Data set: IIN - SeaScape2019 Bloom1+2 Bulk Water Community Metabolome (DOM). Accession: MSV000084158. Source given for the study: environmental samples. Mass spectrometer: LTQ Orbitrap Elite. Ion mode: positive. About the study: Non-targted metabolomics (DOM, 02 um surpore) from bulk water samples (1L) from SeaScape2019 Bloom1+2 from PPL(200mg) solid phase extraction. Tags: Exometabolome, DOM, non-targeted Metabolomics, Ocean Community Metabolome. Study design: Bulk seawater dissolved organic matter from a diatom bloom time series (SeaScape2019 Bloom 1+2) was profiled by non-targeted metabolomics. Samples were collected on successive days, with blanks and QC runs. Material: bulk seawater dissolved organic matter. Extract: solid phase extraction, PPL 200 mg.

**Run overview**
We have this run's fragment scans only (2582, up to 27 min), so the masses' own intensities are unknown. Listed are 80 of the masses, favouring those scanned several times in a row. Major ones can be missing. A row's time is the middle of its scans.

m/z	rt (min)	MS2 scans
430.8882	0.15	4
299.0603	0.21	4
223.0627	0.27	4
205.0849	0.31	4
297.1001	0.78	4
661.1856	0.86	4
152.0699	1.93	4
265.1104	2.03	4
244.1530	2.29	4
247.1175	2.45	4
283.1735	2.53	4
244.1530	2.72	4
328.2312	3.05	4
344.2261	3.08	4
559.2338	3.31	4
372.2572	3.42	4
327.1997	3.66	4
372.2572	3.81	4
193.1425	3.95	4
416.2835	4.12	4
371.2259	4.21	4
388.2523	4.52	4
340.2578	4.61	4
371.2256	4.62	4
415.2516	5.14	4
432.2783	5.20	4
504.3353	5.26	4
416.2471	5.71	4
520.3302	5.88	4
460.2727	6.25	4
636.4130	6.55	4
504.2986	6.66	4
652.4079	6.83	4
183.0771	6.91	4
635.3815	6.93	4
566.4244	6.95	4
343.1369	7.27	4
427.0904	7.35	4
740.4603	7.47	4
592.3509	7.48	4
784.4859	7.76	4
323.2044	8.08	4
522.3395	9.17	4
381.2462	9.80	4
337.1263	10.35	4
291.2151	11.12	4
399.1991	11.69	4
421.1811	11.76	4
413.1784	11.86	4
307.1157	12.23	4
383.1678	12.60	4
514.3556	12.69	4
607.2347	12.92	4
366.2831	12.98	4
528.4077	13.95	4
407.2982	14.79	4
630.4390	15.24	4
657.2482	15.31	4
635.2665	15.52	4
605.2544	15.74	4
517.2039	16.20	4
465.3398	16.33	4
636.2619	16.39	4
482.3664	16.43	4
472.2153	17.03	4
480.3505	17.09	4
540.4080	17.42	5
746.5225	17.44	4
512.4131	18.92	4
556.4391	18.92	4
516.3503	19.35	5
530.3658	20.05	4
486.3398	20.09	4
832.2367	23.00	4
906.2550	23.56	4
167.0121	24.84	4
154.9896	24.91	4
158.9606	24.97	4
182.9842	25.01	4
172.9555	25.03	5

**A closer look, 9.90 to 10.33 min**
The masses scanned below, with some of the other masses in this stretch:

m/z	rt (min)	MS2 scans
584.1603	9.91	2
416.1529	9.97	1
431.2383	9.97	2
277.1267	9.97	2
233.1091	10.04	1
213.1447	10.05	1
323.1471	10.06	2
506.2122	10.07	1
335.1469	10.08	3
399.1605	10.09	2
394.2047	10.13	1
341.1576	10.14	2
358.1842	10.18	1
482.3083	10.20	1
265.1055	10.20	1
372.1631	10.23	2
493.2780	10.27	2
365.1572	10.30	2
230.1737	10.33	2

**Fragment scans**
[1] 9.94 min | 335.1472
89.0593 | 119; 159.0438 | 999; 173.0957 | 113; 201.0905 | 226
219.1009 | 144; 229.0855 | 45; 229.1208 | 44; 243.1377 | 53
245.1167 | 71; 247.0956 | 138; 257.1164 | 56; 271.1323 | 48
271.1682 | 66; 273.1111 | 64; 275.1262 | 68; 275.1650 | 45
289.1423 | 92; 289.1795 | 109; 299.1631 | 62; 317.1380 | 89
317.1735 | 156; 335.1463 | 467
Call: Composition C18H23O6+; not identified further.
Assigned peaks: 335.1463 = precursor; 317.1380 = C18H21O5+ loss of H2O; 289.1423 = C17H21O4+ loss of CH2O2; 275.1262 = C16H19O4+ loss of C2H4O2; 273.1111 = C16H17O4+ loss of C2H6O2; 271.1323 = C17H19O3+ loss of CH2O2 + H2O; 257.1164 = C16H17O3+ loss of C2H6O3; 247.0956 = C14H15O4+ loss of C4H8O2; 245.1167 = C15H17O3+ loss of C3H6O3; 243.1377 = C16H19O2+ loss of C2H4O4; 229.1208 = C15H17O2+; 229.0855 = C14H13O3+; 219.1009 = C13H15O3+; 201.0905 = C13H13O2+; 173.0957 = C12H13O+; 159.0438 = C10H7O2+; 89.0593 = C4H9O2+

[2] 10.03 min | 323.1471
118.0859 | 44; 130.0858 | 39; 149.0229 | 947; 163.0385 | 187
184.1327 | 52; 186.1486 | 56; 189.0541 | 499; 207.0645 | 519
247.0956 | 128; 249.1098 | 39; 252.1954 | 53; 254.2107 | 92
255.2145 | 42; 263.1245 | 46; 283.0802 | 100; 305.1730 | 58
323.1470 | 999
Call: Composition C17H23O6+; not identified further.
Assigned peaks: 323.1470 = precursor; 247.0956 = C14H15O4+ loss of C3H8O2; 207.0645 = C11H11O4+; 189.0541 = C11H9O3+; 163.0385 = C9H7O3+; 149.0229 = C8H5O3+

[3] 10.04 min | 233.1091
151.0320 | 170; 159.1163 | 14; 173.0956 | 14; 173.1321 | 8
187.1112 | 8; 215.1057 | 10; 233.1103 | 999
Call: Tentatively N-Cyclohexyl-1,3-benzothiazol-2-amine, c1ccc2sc(NC3CCCCC3)nc2c1 or a related isomer (C13H16N2S, [M+H]+). A better scan would help confirm this.
Assigned peaks: 233.1103 = precursor; 173.1321 = C13H17+ loss of N2S; 159.1163 = C12H15+ loss of CH2N2S; 151.0320 = C7H7N2S+ loss of C6H10

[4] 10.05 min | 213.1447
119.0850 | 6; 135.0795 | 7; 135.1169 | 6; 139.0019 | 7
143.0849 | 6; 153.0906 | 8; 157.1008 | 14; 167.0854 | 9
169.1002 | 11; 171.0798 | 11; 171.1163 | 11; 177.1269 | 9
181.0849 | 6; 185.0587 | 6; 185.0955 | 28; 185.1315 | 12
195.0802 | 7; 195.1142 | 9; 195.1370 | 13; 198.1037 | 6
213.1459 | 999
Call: Tentative composition C10H22NaO3+. Another ion of the same compound would help confirm this.

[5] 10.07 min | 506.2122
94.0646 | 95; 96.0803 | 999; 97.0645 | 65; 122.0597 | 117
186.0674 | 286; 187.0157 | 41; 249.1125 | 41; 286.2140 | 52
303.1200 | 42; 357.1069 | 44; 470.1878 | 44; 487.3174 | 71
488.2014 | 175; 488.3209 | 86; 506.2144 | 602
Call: Mass differences fit H2O to 488.2014. Low-mass fragments fit 122.0597 C7H8NO+, 97.0645 C6H9O+, 96.0803 C6H10N+, 94.0646 C6H8N+.

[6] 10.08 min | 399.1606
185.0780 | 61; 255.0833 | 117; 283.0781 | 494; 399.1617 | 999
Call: Ion C17H28NaO9+, likely [M+Na]+ of C17H28O9; structure open.
Assigned peaks: 399.1617 = precursor; 283.0781 = C11H16NaO7+; 255.0833 = C10H16NaO6+; 185.0780 = C7H14NaO4+

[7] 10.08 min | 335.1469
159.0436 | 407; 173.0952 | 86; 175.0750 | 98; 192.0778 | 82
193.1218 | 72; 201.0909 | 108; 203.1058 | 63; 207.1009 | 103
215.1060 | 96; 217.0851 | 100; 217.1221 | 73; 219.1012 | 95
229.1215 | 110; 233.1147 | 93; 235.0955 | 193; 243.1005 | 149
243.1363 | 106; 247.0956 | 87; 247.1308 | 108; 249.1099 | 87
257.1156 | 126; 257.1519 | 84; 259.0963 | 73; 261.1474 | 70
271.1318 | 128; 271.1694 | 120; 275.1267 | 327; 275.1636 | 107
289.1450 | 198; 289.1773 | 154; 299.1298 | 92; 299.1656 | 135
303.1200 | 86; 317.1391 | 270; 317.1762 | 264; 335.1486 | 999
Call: Composition C18H23O6+; not identified further.
Assigned peaks: 335.1486 = precursor; 275.1267 = C16H19O4+ loss of C2H4O2; 271.1318 = C17H19O3+ loss of CH2O2 + H2O; 261.1474 = C16H21O3+ loss of C2H2O3; 259.0963 = C15H15O4+ loss of C3H8O2; 257.1519 = C17H21O2+ loss of CH2O4; 257.1156 = C16H17O3+ loss of C2H6O3; 247.0956 = C14H15O4+ loss of C4H8O2; 243.1363 = C16H19O2+ loss of C2H4O4; 243.1005 = C15H15O3+ loss of C3H8O3; 235.0955 = C13H15O4+; 229.1215 = C15H17O2+; 219.1012 = C13H15O3+; 217.1221 = C14H17O2+; 217.0851 = C13H13O3+; 215.1060 = C14H15O2+; 207.1009 = C12H15O3+; 203.1058 = C13H15O2+; 201.0909 = C13H13O2+; 193.1218 = C12H17O2+; 192.0778 = C11H12O3+•; 175.0750 = C11H11O2+; 173.0952 = C12H13O+; 159.0436 = C10H7O2+

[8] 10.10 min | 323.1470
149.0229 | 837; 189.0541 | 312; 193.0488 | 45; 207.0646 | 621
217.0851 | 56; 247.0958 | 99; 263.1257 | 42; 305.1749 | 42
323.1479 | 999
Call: Composition C17H23O6+; not identified further.
Assigned peaks: 323.1479 = precursor; 247.0958 = C14H15O4+ loss of C3H8O2; 217.0851 = C13H13O3+; 207.0646 = C11H11O4+; 193.0488 = C10H9O4+; 189.0541 = C11H9O3+; 149.0229 = C8H5O3+

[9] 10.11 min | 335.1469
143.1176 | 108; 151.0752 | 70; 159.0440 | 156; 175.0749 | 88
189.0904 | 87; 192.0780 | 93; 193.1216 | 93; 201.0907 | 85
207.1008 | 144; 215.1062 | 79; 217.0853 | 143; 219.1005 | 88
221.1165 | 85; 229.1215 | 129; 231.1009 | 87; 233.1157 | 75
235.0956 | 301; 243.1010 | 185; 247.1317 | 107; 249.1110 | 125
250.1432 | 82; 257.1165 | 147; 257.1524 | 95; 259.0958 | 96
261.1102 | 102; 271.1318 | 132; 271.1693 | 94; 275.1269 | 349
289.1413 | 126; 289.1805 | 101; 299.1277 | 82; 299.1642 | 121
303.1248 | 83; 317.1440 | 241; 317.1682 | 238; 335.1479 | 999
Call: Tentative composition C18H23O6+.
Assigned peaks: 335.1479 = precursor; 299.1277 = C18H19O4+ loss of 2 H2O; 289.1413 = C17H21O4+ loss of CH2O2; 275.1269 = C16H19O4+ loss of C2H4O2; 271.1318 = C17H19O3+ loss of CH2O2 + H2O; 261.1102 = C15H17O4+ loss of C3H6O2; 259.0958 = C15H15O4+ loss of C3H8O2; 257.1524 = C17H21O2+ loss of CH2O4; 257.1165 = C16H17O3+ loss of C2H6O3; 249.1110 = C14H17O4+ loss of C4H6O2; 247.1317 = C15H19O3+ loss of C3H4O3; 243.1010 = C15H15O3+ loss of C3H8O3; 235.0956 = C13H15O4+; 233.1157 = C14H17O3+; 231.1009 = C14H15O3+; 229.1215 = C15H17O2+; 221.1165 = C13H17O3+; 219.1005 = C13H15O3+; 217.0853 = C13H13O3+; 215.1062 = C14H15O2+; 207.1008 = C12H15O3+; 201.0907 = C13H13O2+; 193.1216 = C12H17O2+; 192.0780 = C11H12O3+•; 189.0904 = C12H13O2+; 175.0749 = C11H11O2+; 159.0440 = C10H7O2+; 151.0752 = C9H11O2+

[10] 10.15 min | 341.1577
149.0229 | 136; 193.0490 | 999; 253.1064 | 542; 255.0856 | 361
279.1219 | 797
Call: Ion C17H25O7+, likely [M+H]+ of C17H24O7; structure open.
Assigned peaks: 279.1219 = C15H19O5+ loss of C2H6O2; 255.0856 = C12H15O6+ loss of C5H10O; 253.1064 = C13H17O5+ loss of C4H8O2; 193.0490 = C10H9O4+; 149.0229 = C8H5O3+

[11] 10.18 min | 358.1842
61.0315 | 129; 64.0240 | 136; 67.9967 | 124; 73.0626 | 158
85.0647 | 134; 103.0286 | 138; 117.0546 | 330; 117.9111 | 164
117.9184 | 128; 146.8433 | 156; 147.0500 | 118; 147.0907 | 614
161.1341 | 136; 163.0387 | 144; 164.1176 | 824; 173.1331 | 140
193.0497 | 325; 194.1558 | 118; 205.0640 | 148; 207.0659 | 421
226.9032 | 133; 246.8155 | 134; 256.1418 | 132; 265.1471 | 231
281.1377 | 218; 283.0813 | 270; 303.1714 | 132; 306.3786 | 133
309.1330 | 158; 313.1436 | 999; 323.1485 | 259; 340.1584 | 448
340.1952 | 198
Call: Tentative composition C17H28NO7+. A better scan would help confirm this.

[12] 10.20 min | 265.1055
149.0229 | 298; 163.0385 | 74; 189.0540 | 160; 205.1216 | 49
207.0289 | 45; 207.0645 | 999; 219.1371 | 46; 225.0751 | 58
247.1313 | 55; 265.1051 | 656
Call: Composition C14H17O5+; not identified further.
Assigned peaks: 265.1051 = precursor; 225.0751 = C11H13O5+ loss of C3H4; 207.0645 = C11H11O4+ loss of C3H6O; 207.0289 = C10H7O5+ loss of C4H10; 189.0540 = C11H9O3+ loss of C3H8O2; 163.0385 = C9H7O3+; 149.0229 = C8H5O3+

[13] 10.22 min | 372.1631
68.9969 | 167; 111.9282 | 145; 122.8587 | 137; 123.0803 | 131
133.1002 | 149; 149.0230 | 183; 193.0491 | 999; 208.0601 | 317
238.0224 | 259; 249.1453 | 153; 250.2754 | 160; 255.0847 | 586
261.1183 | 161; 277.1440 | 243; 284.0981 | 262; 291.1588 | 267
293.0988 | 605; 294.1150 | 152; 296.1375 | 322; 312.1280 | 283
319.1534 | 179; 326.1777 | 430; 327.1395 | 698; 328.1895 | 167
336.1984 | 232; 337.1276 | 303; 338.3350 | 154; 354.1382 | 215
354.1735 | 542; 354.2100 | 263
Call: Tentative composition C17H26NO8+.

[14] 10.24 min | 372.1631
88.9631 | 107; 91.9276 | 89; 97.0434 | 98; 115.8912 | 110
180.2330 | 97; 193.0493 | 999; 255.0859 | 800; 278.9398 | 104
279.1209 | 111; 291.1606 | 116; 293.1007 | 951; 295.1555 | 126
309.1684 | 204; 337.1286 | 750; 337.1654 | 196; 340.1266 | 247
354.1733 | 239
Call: Ion C17H26NO8+, likely [M+NH4]+ of C17H22O8; structure open.
Assigned peaks: 293.1007 = C15H17O6+; 279.1209 = C15H19O5+ loss of C2H7NO3; 255.0859 = C12H15O6+; 193.0493 = C10H9O4+

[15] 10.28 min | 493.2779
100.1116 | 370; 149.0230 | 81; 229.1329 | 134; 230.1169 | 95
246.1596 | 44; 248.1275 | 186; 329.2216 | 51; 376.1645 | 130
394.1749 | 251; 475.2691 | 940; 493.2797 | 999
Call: Ion C28H37N4O4+, likely [M+H]+ of C28H36N4O4; structure open.
Structure candidates for C28H36N4O4 [M+H]+, most likely first: O=C1NCCCCCCNC(=O)c2cccc(c2)C(=O)NCCCCCCNC(=O)c2cccc1c2: 22%; O=C1NCCCCCCNC(=O)c2ccc(cc2)C(=O)NCCCCCCNC(=O)c2ccc1cc2: 6%; something else: 72%
Assigned peaks: 493.2797 = precursor; 475.2691 = C28H35N4O3+ loss of H2O; 394.1749 = C22H24N3O4+ loss of C6H13N; 376.1645 = C22H22N3O3+; 329.2216 = C20H29N2O2+; 248.1275 = C14H18NO3+; 246.1596 = C14H20N3O+; 230.1169 = C14H16NO2+; 229.1329 = C14H17N2O+; 149.0230 = C8H5O3+; 100.1116 = C6H14N+

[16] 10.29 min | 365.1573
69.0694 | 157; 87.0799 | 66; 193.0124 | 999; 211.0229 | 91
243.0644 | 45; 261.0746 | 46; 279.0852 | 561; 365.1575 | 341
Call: Tentative composition C19H25O7+.
Assigned peaks: 365.1575 = precursor; 279.0852 = C14H15O6+ loss of C5H10O; 261.0746 = C14H13O5+; 211.0229 = C9H7O6+; 193.0124 = C9H5O5+; 87.0799 = C5H11O+; 69.0694 = C5H9+

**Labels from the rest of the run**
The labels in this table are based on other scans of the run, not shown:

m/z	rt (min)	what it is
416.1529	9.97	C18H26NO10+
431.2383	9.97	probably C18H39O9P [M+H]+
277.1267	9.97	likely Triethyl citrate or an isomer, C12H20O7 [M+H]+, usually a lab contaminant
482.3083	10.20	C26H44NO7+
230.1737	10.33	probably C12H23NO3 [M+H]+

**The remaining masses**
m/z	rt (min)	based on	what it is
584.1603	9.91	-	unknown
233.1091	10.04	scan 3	tentatively N-Cyclohexyl-1,3-benzothiazol-2-amine or an isomer, C13H16N2S [M+H]+, usually a lab contaminant
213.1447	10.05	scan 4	tentatively C10H22NaO3+
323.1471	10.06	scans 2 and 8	C17H23O6+
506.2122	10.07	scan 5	unknown
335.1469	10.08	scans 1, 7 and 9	C18H23O6+
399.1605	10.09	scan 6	probably C17H28O9 [M+Na]+
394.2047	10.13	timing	probably [M+NH4]+ of the molecule that gives 399.1605 (C17H28O9)
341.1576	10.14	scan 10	probably C17H24O7 [M+H]+
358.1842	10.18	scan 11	tentatively C17H28NO7+
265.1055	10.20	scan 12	C14H17O5+
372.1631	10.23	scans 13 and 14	probably C17H22O8 [M+NH4]+
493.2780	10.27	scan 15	probably C28H36N4O4 [M+H]+
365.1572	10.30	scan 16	tentatively C19H25O7+

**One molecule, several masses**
- At 10.09 min, 2 masses probably come from one molecule, C17H28O9: 399.1605 [M+Na]+ and 394.2047 [M+NH4]+.